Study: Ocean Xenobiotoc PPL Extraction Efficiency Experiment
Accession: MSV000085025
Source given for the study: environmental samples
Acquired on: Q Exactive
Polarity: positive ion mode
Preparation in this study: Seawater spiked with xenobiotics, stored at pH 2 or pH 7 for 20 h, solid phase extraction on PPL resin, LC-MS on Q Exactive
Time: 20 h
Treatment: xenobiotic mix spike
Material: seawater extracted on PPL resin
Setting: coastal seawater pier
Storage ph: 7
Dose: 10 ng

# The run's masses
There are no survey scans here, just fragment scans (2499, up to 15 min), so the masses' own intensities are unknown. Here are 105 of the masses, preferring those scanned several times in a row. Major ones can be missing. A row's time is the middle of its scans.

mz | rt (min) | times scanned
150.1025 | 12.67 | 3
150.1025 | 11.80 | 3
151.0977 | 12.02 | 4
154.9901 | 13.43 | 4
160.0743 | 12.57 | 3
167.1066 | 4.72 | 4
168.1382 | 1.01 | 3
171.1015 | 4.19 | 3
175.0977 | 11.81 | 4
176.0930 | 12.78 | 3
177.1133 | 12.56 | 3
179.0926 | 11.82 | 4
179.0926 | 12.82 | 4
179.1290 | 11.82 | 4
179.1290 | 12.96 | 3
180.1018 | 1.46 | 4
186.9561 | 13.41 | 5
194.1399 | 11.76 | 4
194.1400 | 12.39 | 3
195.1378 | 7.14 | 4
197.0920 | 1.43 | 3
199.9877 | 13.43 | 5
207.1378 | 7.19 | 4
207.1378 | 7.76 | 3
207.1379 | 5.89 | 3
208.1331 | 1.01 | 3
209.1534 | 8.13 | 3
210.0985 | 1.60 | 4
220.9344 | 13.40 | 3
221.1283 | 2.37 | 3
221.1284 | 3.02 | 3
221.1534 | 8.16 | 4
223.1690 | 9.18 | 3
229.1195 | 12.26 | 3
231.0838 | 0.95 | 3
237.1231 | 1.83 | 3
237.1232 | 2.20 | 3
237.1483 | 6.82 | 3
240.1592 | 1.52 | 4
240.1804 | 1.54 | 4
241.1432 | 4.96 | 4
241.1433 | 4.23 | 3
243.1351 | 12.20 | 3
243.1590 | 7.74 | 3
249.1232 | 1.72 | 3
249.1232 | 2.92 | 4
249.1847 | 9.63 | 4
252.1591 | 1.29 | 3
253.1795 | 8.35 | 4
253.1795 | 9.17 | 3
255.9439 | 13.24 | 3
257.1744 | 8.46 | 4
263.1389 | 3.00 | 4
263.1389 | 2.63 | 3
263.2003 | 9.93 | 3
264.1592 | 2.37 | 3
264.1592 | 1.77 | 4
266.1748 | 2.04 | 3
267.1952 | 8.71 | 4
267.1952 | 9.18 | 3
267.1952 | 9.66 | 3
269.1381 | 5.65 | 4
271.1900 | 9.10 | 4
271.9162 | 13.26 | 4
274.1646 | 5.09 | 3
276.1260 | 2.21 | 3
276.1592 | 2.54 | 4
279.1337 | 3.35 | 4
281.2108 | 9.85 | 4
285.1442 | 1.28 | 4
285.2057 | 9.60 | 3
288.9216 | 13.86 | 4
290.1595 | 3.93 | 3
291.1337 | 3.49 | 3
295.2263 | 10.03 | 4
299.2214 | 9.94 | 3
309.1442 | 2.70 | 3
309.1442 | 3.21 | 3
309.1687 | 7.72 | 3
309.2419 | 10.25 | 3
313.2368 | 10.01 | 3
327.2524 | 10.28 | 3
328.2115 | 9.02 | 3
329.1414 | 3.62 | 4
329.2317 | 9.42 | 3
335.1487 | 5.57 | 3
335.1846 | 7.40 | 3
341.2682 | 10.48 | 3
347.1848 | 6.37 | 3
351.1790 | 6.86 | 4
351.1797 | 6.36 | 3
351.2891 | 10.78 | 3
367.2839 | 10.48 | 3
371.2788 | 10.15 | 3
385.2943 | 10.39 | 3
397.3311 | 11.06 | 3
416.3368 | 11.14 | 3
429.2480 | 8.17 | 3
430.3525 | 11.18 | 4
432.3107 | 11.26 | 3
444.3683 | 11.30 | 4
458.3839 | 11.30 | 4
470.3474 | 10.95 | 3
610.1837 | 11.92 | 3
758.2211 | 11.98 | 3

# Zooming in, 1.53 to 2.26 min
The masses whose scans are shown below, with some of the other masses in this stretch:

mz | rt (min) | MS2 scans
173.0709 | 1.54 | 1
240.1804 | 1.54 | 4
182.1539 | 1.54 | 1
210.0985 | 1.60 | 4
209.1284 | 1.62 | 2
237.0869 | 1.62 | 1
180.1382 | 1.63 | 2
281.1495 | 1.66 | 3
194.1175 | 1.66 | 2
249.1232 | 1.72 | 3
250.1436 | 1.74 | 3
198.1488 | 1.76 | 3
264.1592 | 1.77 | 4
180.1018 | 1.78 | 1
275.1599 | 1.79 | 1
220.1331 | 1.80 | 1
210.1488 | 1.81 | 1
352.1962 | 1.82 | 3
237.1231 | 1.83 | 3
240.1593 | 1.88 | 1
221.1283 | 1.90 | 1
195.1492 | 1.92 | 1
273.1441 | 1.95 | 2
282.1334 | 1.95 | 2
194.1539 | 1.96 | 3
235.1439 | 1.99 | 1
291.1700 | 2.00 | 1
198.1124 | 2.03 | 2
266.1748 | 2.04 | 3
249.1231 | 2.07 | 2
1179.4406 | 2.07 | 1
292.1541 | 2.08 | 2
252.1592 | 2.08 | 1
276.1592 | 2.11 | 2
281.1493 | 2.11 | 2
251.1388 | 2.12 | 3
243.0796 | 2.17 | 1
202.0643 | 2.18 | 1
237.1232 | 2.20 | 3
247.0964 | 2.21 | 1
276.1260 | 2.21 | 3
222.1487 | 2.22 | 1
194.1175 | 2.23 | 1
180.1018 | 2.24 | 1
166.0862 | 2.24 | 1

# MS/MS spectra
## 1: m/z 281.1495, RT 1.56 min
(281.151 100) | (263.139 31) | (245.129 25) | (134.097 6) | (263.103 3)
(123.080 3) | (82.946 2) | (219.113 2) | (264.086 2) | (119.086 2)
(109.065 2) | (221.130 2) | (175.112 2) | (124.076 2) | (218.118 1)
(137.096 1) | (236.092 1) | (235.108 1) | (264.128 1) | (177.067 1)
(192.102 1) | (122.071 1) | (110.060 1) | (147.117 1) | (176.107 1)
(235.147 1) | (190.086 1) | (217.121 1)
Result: Ion formula C14H21N2O4+; adduct and structure open.
Peak formulas, by exact mass: 281.151 = C14H21N2O4+ precursor; 263.139 = C14H19N2O3+ (H2O lost); 245.129 = C14H17N2O2+ (2 H2O lost); 236.092 = C12H14NO4+ (C2H7N lost); 235.108 = C12H15N2O3+ (C2H6O lost); 221.130 = C12H17N2O2+ (C2H4O2 lost); 219.113 = C12H15N2O2+ (C2H6O2 lost); 218.118 = C13H16NO2+ (CH5NO2 lost); 177.067 = C9H9N2O2+; 175.112 = C12H15O+; 137.096 = C9H13O+; 134.097 = C9H12N+; 124.076 = C7H10NO+; 119.086 = C9H11+; 109.065 = C7H9O+
Chance of each structure for C14H20N2O4 [M+H]+: NCCCC(NC(Cc1ccccc1)C(=O)O)C(=O)O, p=15%; 2,5-bis(propylamino)terephthalic acid, CCCNc1cc(C(=O)O)c(NCCC)cc1C(=O)O, p=9%; something else, p=76%

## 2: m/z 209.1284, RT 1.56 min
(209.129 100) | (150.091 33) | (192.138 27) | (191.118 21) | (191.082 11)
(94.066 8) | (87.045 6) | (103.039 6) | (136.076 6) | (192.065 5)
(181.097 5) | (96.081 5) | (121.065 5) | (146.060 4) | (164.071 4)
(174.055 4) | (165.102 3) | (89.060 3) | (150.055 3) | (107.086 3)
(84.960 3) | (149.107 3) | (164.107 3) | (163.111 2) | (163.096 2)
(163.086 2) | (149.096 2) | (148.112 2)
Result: Ion formula C11H17N2O2+; adduct and structure open.
Peak formulas, by exact mass: 209.129 = C11H17N2O2+ precursor; 191.118 = C11H15N2O+ (H2O lost); 181.097 = C9H13N2O2+ (C2H4 lost); 165.102 = C9H13N2O+ (C2H4O lost); 164.107 = C10H14NO+ (CH3NO lost); 164.071 = C9H10NO2+ (C2H7N lost); 163.086 = C9H11N2O+ (C2H6O lost); 150.091 = C9H12NO+ (C2H5NO lost); 150.055 = C8H8NO2+ (C3H9N lost); 149.107 = C9H13N2+ (C2H4O2 lost); 149.096 = C10H13O+ (CH4N2O lost); 148.112 = C10H14N+ (CH3NO2 lost); 146.060 = C9H8NO+; 136.076 = C8H10NO+ (C3H7NO lost); 121.065 = C8H9O+ (C3H8N2O lost); 107.086 = C8H11+; 96.081 = C6H10N+; 94.066 = C6H8N+; 87.045 = C4H7O2+

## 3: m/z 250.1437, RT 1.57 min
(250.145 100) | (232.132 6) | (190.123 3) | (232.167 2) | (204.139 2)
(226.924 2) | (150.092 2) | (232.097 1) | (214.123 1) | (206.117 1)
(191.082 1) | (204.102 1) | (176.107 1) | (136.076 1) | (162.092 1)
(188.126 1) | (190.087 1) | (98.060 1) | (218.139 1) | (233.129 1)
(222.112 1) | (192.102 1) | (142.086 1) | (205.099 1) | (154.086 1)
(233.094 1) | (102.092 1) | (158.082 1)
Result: Tentative composition C14H20NO3+.
Peak formulas, by exact mass: 250.145 = C14H20NO3+ precursor; 222.112 = C12H16NO3+ (C2H4 lost); 214.123 = C14H16NO+ (2 H2O lost); 206.117 = C12H16NO2+ (C2H4O lost); 204.139 = C13H18NO+ (CH2O2 lost); 204.102 = C12H14NO2+ (C2H6O lost); 192.102 = C11H14NO2+ (C3H6O lost); 190.123 = C12H16NO+ (C2H4O2 lost); 190.087 = C11H12NO2+ (C3H8O lost); 176.107 = C11H14NO+ (C3H6O2 lost); 162.092 = C10H12NO+ (C4H8O2 lost); 158.082 = C7H12NO3+ (C7H8 lost); 154.086 = C8H12NO2+ (C6H8O lost); 150.092 = C9H12NO+; 142.086 = C7H12NO2+; 136.076 = C8H10NO+; 102.092 = C5H12NO+; 98.060 = C5H8NO+

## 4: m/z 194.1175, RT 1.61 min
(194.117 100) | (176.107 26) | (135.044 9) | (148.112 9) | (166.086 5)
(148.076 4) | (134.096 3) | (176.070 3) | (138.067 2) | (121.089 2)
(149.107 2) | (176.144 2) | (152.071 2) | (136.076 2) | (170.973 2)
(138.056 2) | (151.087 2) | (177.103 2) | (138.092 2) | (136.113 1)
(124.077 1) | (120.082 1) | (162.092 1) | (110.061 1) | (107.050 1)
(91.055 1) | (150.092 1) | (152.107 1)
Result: Ion C11H16NO2+, likely [M+H]+ of C11H15NO2; structure open.
Peak formulas, by exact mass: 194.117 = C11H16NO2+ precursor; 176.107 = C11H14NO+ (H2O lost); 166.086 = C9H12NO2+ (C2H4 lost); 162.092 = C10H12NO+ (CH4O lost); 152.071 = C8H10NO2+ (C3H6 lost); 150.092 = C9H12NO+ (C2H4O lost); 148.112 = C10H14N+ (CH2O2 lost); 148.076 = C9H10NO+ (C2H6O lost); 138.092 = C8H12NO+ (C3H4O lost); 138.056 = C7H8NO2+ (C4H8 lost); 136.113 = C9H14N+ (C2H2O2 lost); 136.076 = C8H10NO+ (C3H6O lost); 135.044 = C8H7O2+ (C3H9N lost); 134.096 = C9H12N+ (C2H4O2 lost); 124.077 = C7H10NO+ (C4H6O lost); 120.082 = C8H10N+ (C3H6O2 lost); 110.061 = C6H8NO+ (C5H8O lost); 107.050 = C7H7O+ (C4H9NO lost); 91.055 = C7H7+

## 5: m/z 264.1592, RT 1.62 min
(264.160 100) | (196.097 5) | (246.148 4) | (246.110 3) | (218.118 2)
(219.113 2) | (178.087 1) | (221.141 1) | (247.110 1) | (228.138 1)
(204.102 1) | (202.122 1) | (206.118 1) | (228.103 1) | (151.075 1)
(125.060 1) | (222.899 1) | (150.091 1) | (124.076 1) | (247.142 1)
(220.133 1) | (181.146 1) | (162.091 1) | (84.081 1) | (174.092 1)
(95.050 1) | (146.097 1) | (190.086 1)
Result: Ion formula C15H22NO3+; adduct and structure open.
Peak formulas, by exact mass: 264.160 = C15H22NO3+ precursor; 228.138 = C15H18NO+ (2 H2O lost); 220.133 = C13H18NO2+ (C2H4O lost); 218.118 = C13H16NO2+ (C2H6O lost); 206.118 = C12H16NO2+ (C3H6O lost); 204.102 = C12H14NO2+ (C3H8O lost); 202.122 = C13H16NO+ (C2H6O2 lost); 196.097 = C10H14NO3+ (C5H8 lost); 190.086 = C11H12NO2+ (C4H10O lost); 178.087 = C10H12NO2+ (C5H10O lost); 174.092 = C11H12NO+ (C4H10O2 lost); 162.091 = C10H12NO+; 151.075 = C9H11O2+; 150.091 = C9H12NO+; 146.097 = C10H12N+; 125.060 = C7H9O2+; 124.076 = C7H10NO+; 95.050 = C6H7O+; 84.081 = C5H10N+

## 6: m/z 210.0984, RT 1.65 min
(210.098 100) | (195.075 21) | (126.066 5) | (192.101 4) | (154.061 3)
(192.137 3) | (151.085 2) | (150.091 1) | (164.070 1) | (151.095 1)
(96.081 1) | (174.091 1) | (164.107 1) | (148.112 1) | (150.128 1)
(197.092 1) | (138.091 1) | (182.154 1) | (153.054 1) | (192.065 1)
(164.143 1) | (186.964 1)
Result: Ion C8H12N5O2+, likely [M+H]+ of C8H11N5O2; structure open. Class: Imidazopyrimidines.
Peak formulas, by exact mass: 210.098 = C8H12N5O2+ precursor; 195.075 = C7H9N5O2+•; 154.061 = C6H8N3O2+ (C2H4N2 lost); 126.066 = C5H8N3O+ (C3H4N2O lost)
Chance of each structure for C8H11N5O2 [M+H]+: 8-hydroxy-6-imino-1,3,9-trimethylpurin-2-one, Cn1c(=N)c2nc(O)n(C)c2n(C)c1=O, p=8%; 2-amino-6-methoxy-7,9-dimethylpurin-8-one, COc1nc(N)nc2c1n(C)c(=O)n2C, p=6%; 8-Aminocaffeine, Cn1c(=O)c2c(nc(N)n2C)n(C)c1=O, p=4%; Cn1c(=O)c2c(nc(O)n2C)n(C)c1=N (in silico), p=3%; something else, p=79%

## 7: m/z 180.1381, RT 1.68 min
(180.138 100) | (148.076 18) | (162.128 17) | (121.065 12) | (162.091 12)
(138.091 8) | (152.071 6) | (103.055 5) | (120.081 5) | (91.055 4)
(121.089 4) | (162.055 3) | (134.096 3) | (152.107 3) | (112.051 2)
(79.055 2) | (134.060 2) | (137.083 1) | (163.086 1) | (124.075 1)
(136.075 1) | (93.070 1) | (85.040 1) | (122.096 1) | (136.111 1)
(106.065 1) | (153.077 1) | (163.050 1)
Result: Ion formula C11H18NO+; adduct and structure open.
Peak formulas, by exact mass: 180.138 = C11H18NO+ precursor; 162.128 = C11H16N+ (H2O lost); 152.107 = C9H14NO+ (C2H4 lost); 138.091 = C8H12NO+ (C3H6 lost); 136.111 = C9H14N+ (C2H4O lost); 134.096 = C9H12N+ (C2H6O lost); 124.075 = C7H10NO+ (C4H8 lost); 122.096 = C8H12N+ (C3H6O lost); 121.065 = C8H9O+ (C3H9N lost); 120.081 = C8H10N+ (C3H8O lost); 106.065 = C7H8N+ (C4H10O lost); 103.055 = C8H7+; 93.070 = C7H9+ (C4H9NO lost); 91.055 = C7H7+ (C4H11NO lost); 79.055 = C6H7+

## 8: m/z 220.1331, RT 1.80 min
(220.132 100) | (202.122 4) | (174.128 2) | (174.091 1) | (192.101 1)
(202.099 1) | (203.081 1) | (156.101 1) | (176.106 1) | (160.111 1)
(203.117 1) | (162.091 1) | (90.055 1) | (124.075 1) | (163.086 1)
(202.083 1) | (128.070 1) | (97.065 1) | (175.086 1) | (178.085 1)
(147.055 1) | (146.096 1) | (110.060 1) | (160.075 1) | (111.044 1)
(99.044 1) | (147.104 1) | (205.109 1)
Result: Ion formula C13H18NO2+; adduct and structure open.

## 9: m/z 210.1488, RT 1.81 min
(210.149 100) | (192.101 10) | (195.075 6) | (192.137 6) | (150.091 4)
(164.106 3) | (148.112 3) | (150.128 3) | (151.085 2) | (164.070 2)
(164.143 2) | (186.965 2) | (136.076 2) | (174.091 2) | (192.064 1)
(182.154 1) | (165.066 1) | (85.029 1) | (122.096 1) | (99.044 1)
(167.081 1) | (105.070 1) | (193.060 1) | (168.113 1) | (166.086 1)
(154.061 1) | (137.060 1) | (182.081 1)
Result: Ion C12H20NO2+, likely [M+H]+ of C12H19NO2; structure open.

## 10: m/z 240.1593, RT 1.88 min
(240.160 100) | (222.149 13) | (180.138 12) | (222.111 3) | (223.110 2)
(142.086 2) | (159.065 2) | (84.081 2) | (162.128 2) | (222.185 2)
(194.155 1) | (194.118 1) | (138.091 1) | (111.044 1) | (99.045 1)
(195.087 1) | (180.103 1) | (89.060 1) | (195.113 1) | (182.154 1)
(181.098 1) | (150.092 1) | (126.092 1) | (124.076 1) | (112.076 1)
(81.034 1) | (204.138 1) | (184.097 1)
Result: Ion C13H22NO3+, likely [M+H]+ of C13H21NO3; structure open.
Peak formulas, by exact mass: 240.160 = C13H22NO3+ precursor; 222.149 = C13H20NO2+ (H2O lost); 204.138 = C13H18NO+ (2 H2O lost); 194.155 = C12H20NO+ (CH2O2 lost); 194.118 = C11H16NO2+ (C2H6O lost); 184.097 = C9H14NO3+ (C4H8 lost); 182.154 = C11H20NO+ (C2H2O2 lost); 180.138 = C11H18NO+ (C2H4O2 lost); 180.103 = C10H14NO2+ (C3H8O lost); 162.128 = C11H16N+ (C2H6O3 lost); 150.092 = C9H12NO+ (C4H10O2 lost); 142.086 = C7H12NO2+ (C6H10O lost); 138.091 = C8H12NO+; 126.092 = C7H12NO+; 124.076 = C7H10NO+; 112.076 = C6H10NO+; 111.044 = C6H7O2+; 99.045 = C5H7O2+; 84.081 = C5H10N+; 81.034 = C5H5O+

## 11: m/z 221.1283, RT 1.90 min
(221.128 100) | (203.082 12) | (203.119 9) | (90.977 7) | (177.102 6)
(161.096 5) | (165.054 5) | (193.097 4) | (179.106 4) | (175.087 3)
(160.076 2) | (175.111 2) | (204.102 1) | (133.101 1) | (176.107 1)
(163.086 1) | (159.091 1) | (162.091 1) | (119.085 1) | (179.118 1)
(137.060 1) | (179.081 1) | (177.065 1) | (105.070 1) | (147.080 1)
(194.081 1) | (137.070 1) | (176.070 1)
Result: Ion formula C12H17N2O2+; adduct and structure open.
Peak formulas, by exact mass: 221.128 = C12H17N2O2+ precursor; 204.102 = C12H14NO2+ (NH3 lost); 203.119 = C12H15N2O+ (H2O lost); 193.097 = C10H13N2O2+ (C2H4 lost); 179.118 = C10H15N2O+ (C2H2O lost); 179.081 = C9H11N2O2+ (C3H6 lost); 177.102 = C10H13N2O+ (C2H4O lost); 177.065 = C9H9N2O2+ (C3H8 lost); 176.107 = C11H14NO+ (CH3NO lost); 175.087 = C10H11N2O+ (C2H6O lost); 163.086 = C9H11N2O+ (C3H6O lost); 161.096 = C11H13O+ (CH4N2O lost); 160.076 = C10H10NO+ (C2H7NO lost); 159.091 = C10H11N2+ (C2H6O2 lost); 147.080 = C10H11O+ (C2H6N2O lost); 137.070 = C7H9N2O+ (C5H8O lost); 137.060 = C8H9O2+ (C4H8N2 lost); 119.085 = C9H11+; 105.070 = C8H9+

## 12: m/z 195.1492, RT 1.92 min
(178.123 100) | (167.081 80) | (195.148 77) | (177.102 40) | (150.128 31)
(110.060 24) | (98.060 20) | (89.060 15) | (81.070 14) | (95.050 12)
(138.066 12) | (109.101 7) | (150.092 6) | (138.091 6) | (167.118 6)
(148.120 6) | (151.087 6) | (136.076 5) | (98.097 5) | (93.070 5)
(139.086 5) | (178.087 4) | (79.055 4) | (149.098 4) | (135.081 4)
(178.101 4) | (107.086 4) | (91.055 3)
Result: Losses from the precursor: NH3 to 178.123, CH3NO to 150.128. Low-mass fragments fit 151.087 C8H11N2O+, 150.128 C10H16N+, 150.092 C9H12NO+, 138.091 C8H12NO+, 110.060 C6H8NO+, 109.101 C8H13+, 98.060 C5H8NO+, 95.050 C6H7O+, 81.070 C6H9+. No confident formula. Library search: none.

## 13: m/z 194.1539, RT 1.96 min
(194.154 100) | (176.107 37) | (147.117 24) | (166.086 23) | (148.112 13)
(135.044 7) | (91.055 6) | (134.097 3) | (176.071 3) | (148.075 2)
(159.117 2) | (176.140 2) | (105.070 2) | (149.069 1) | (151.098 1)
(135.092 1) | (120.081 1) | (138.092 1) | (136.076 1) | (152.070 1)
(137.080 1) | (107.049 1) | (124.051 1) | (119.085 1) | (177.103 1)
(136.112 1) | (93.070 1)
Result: Ion C12H20NO+, likely [M+H]+ of C12H19NO; structure open.

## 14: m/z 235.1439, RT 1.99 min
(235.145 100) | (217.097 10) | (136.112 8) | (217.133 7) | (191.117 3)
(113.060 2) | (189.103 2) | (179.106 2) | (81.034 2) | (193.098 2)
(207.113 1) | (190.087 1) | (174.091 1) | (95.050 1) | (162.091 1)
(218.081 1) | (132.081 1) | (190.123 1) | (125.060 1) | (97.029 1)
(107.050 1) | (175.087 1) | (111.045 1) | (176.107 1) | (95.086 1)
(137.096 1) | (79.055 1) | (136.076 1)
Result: Ion formula C13H19N2O2+; adduct and structure open. This ion alone may not settle the call.
Peak formulas, by exact mass: 235.145 = C13H19N2O2+ precursor; 217.133 = C13H17N2O+ (H2O lost); 207.113 = C11H15N2O2+ (C2H4 lost); 193.098 = C10H13N2O2+ (C3H6 lost); 191.117 = C11H15N2O+ (C2H4O lost); 190.123 = C12H16NO+ (CH3NO lost); 190.087 = C11H12NO2+ (C2H7N lost); 189.103 = C11H13N2O+ (C2H6O lost); 179.106 = C11H15O2+ (C2H4N2 lost); 176.107 = C11H14NO+ (C2H5NO lost); 175.087 = C10H11N2O+ (C3H8O lost); 174.091 = C11H12NO+ (C2H7NO lost); 162.091 = C10H12NO+ (C3H7NO lost); 137.096 = C9H13O+ (C4H6N2O lost); 136.112 = C9H14N+ (C4H5NO2 lost); 136.076 = C8H10NO+ (C5H9NO lost); 132.081 = C9H10N+; 125.060 = C7H9O2+; 113.060 = C6H9O2+; 111.045 = C6H7O2+; 107.050 = C7H7O+; 97.029 = C5H5O2+; 95.086 = C7H11+; 95.050 = C6H7O+; 81.034 = C5H5O+; 79.055 = C6H7+

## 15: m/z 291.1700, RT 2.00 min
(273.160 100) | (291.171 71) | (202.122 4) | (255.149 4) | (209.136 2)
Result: Tentatively Procaterol, CCC(NC(C)C)C(O)c1ccc(O)c2nc(O)ccc12 or a related isomer (C16H22N2O3, [M+H]+).
Peak formulas, by exact mass: 291.171 = C16H23N2O3+ precursor; 273.160 = C16H21N2O2+ (H2O lost)
Chance of each structure for C16H22N2O3 [M+H]+: Procaterol, CCC(NC(C)C)C(O)c1ccc(O)c2nc(O)ccc12, p=39%; CC1CC23NC4CCN2C(=O)CCC32C(CC(=O)C42)C1O (in silico), p=3%; something else, p=58%

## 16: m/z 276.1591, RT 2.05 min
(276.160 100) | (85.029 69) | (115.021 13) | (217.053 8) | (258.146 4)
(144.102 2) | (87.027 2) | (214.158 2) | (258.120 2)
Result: Tentative composition C16H22NO3+.
Peak formulas, by exact mass: 276.160 = C16H22NO3+ precursor; 85.029 = C4H5O2+

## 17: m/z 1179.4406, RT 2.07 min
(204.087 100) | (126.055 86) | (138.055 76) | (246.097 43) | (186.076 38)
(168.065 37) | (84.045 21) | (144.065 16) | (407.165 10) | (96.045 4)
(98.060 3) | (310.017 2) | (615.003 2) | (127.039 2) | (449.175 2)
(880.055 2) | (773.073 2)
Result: Low-mass fragments fit 168.065 C8H10NO3+, 144.065 C6H10NO3+, 138.055 C7H8NO2+, 126.055 C6H8NO2+, 84.045 C4H6NO+. No confident formula. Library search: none.

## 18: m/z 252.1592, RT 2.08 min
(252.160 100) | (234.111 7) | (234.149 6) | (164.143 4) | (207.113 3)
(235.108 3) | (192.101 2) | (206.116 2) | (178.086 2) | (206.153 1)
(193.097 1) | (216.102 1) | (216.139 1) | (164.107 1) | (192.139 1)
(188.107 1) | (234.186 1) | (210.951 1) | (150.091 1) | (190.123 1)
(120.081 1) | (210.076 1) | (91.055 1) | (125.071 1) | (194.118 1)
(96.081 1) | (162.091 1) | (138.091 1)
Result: Ion formula C14H22NO3+; adduct and structure open.
Peak formulas, by exact mass: 252.160 = C14H22NO3+ precursor; 234.149 = C14H20NO2+ (H2O lost); 216.139 = C14H18NO+ (2 H2O lost); 194.118 = C11H16NO2+ (C3H6O lost); 192.139 = C12H18NO+ (C2H4O2 lost); 190.123 = C12H16NO+ (C2H6O2 lost); 188.107 = C12H14NO+; 178.086 = C10H12NO2+ (C4H10O lost); 164.143 = C11H18N+ (C3H4O3 lost); 164.107 = C10H14NO+ (C4H8O2 lost); 162.091 = C10H12NO+ (C4H10O2 lost); 150.091 = C9H12NO+; 138.091 = C8H12NO+; 120.081 = C8H10N+; 96.081 = C6H10N+; 91.055 = C7H7+

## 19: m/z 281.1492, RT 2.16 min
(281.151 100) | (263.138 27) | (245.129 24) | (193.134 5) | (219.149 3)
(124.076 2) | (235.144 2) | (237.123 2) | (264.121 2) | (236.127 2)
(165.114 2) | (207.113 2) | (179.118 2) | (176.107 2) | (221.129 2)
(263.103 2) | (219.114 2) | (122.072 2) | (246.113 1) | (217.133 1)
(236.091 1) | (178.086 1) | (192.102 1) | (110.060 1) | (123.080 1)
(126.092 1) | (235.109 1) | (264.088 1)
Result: Ion formula C14H21N2O4+; adduct and structure open.
Peak formulas, by exact mass: 281.151 = C14H21N2O4+ precursor; 246.113 = C14H16NO3+ (H2O + NH3 lost); 245.129 = C14H17N2O2+ (2 H2O lost); 237.123 = C12H17N2O3+ (C2H4O lost); 236.091 = C12H14NO4+ (C2H7N lost); 235.144 = C13H19N2O2+ (CH2O2 lost); 221.129 = C12H17N2O2+ (C2H4O2 lost); 219.149 = C13H19N2O+ (CH2O3 lost); 219.114 = C12H15N2O2+ (C2H6O2 lost); 217.133 = C13H17N2O+ (CH2O2 + H2O lost); 207.113 = C11H15N2O2+ (C3H6O2 lost); 193.134 = C11H17N2O+ (C3H4O3 lost); 192.102 = C11H14NO2+ (C3H7NO2 lost); 179.118 = C10H15N2O+; 178.086 = C10H12NO2+; 176.107 = C11H14NO+; 124.076 = C7H10NO+; 110.060 = C6H8NO+
Chance of each structure for C14H20N2O4 [M+H]+: NCCCC(NC(Cc1ccccc1)C(=O)O)C(=O)O, p=15%; 2,5-bis(propylamino)terephthalic acid, CCCNc1cc(C(=O)O)c(NCCC)cc1C(=O)O, p=9%; something else, p=76%

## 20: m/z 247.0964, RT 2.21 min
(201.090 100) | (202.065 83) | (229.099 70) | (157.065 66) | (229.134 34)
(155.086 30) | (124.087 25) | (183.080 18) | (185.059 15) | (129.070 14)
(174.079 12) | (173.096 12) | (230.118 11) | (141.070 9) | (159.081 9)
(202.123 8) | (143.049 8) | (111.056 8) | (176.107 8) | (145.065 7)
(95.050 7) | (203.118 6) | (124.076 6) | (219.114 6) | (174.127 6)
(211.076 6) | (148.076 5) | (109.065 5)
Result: Losses from the precursor: CH2O2 + H2O to 183.080, C2H2O3 to 173.096. Low-mass fragments fit 173.096 C12H13O+, 157.065 C11H9O+, 155.086 C12H11+, 145.065 C10H9O+, 141.070 C11H9+, 129.070 C10H9+, 124.087 C6H10N3+, 124.076 C7H10NO+, 111.056 C5H7N2O+, 109.065 C7H9O+, 95.050 C6H7O+. No confident formula. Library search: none.

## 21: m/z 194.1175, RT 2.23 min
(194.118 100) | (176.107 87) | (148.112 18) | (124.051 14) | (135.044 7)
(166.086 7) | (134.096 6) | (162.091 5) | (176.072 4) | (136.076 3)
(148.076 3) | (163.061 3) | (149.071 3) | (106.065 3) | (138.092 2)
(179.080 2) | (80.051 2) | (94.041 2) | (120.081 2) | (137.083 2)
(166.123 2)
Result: Ion C11H16NO2+, likely [M+H]+ of C11H15NO2; structure open.
Peak formulas, by exact mass: 194.118 = C11H16NO2+ precursor; 176.107 = C11H14NO+ (H2O lost); 166.086 = C9H12NO2+ (C2H4 lost); 162.091 = C10H12NO+ (CH4O lost); 148.112 = C10H14N+ (CH2O2 lost); 135.044 = C8H7O2+ (C3H9N lost); 134.096 = C9H12N+ (C2H4O2 lost)

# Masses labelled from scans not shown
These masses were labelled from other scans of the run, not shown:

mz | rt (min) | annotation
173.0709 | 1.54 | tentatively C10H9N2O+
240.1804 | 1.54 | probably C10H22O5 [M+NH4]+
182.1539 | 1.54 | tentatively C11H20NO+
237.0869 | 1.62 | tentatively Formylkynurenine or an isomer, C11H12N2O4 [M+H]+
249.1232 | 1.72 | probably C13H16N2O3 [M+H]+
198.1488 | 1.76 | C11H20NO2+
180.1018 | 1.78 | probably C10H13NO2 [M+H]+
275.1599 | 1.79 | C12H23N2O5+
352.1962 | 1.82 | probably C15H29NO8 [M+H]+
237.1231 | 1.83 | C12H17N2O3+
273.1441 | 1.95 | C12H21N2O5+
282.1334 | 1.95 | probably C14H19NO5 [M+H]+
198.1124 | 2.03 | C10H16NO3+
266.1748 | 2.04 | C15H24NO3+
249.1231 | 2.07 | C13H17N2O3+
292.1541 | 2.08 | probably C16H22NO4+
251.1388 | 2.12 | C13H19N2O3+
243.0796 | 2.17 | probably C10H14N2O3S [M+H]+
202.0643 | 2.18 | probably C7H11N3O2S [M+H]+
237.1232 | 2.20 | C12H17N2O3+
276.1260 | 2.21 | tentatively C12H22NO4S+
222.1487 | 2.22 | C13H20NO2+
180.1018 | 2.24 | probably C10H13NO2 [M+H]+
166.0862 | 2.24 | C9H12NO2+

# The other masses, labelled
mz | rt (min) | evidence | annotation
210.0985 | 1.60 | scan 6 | probably C8H11N5O2 [M+H]+
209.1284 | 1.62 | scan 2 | C11H17N2O2+
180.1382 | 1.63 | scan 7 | C11H18NO+
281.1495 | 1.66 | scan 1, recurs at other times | C14H21N2O4+ (perhaps background, or a peak's tail)
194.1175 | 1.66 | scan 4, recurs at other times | probably C11H15NO2 [M+H]+ (perhaps background, or a peak's tail)
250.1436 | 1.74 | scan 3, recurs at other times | tentatively C14H20NO3+ (perhaps background, or a peak's tail)
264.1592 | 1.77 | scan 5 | C15H22NO3+
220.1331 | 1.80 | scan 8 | probably C13H18NO2+
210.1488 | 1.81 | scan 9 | probably C12H19NO2 [M+H]+
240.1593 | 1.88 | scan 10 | probably C13H21NO3 [M+H]+
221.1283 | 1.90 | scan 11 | C12H17N2O2+
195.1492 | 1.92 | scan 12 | unknown
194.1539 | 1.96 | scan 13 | probably C12H19NO [M+H]+
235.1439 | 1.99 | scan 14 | probably C13H19N2O2+
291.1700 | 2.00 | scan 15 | tentatively Procaterol or an isomer, C16H22N2O3 [M+H]+
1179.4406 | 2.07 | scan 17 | unknown
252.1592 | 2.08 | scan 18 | C14H22NO3+
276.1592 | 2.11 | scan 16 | tentatively C16H22NO3+
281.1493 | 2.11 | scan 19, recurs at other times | C14H21N2O4+ (perhaps background, or a peak's tail)
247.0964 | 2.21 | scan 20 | unknown
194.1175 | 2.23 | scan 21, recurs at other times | probably C11H15NO2 [M+H]+ (perhaps background, or a peak's tail)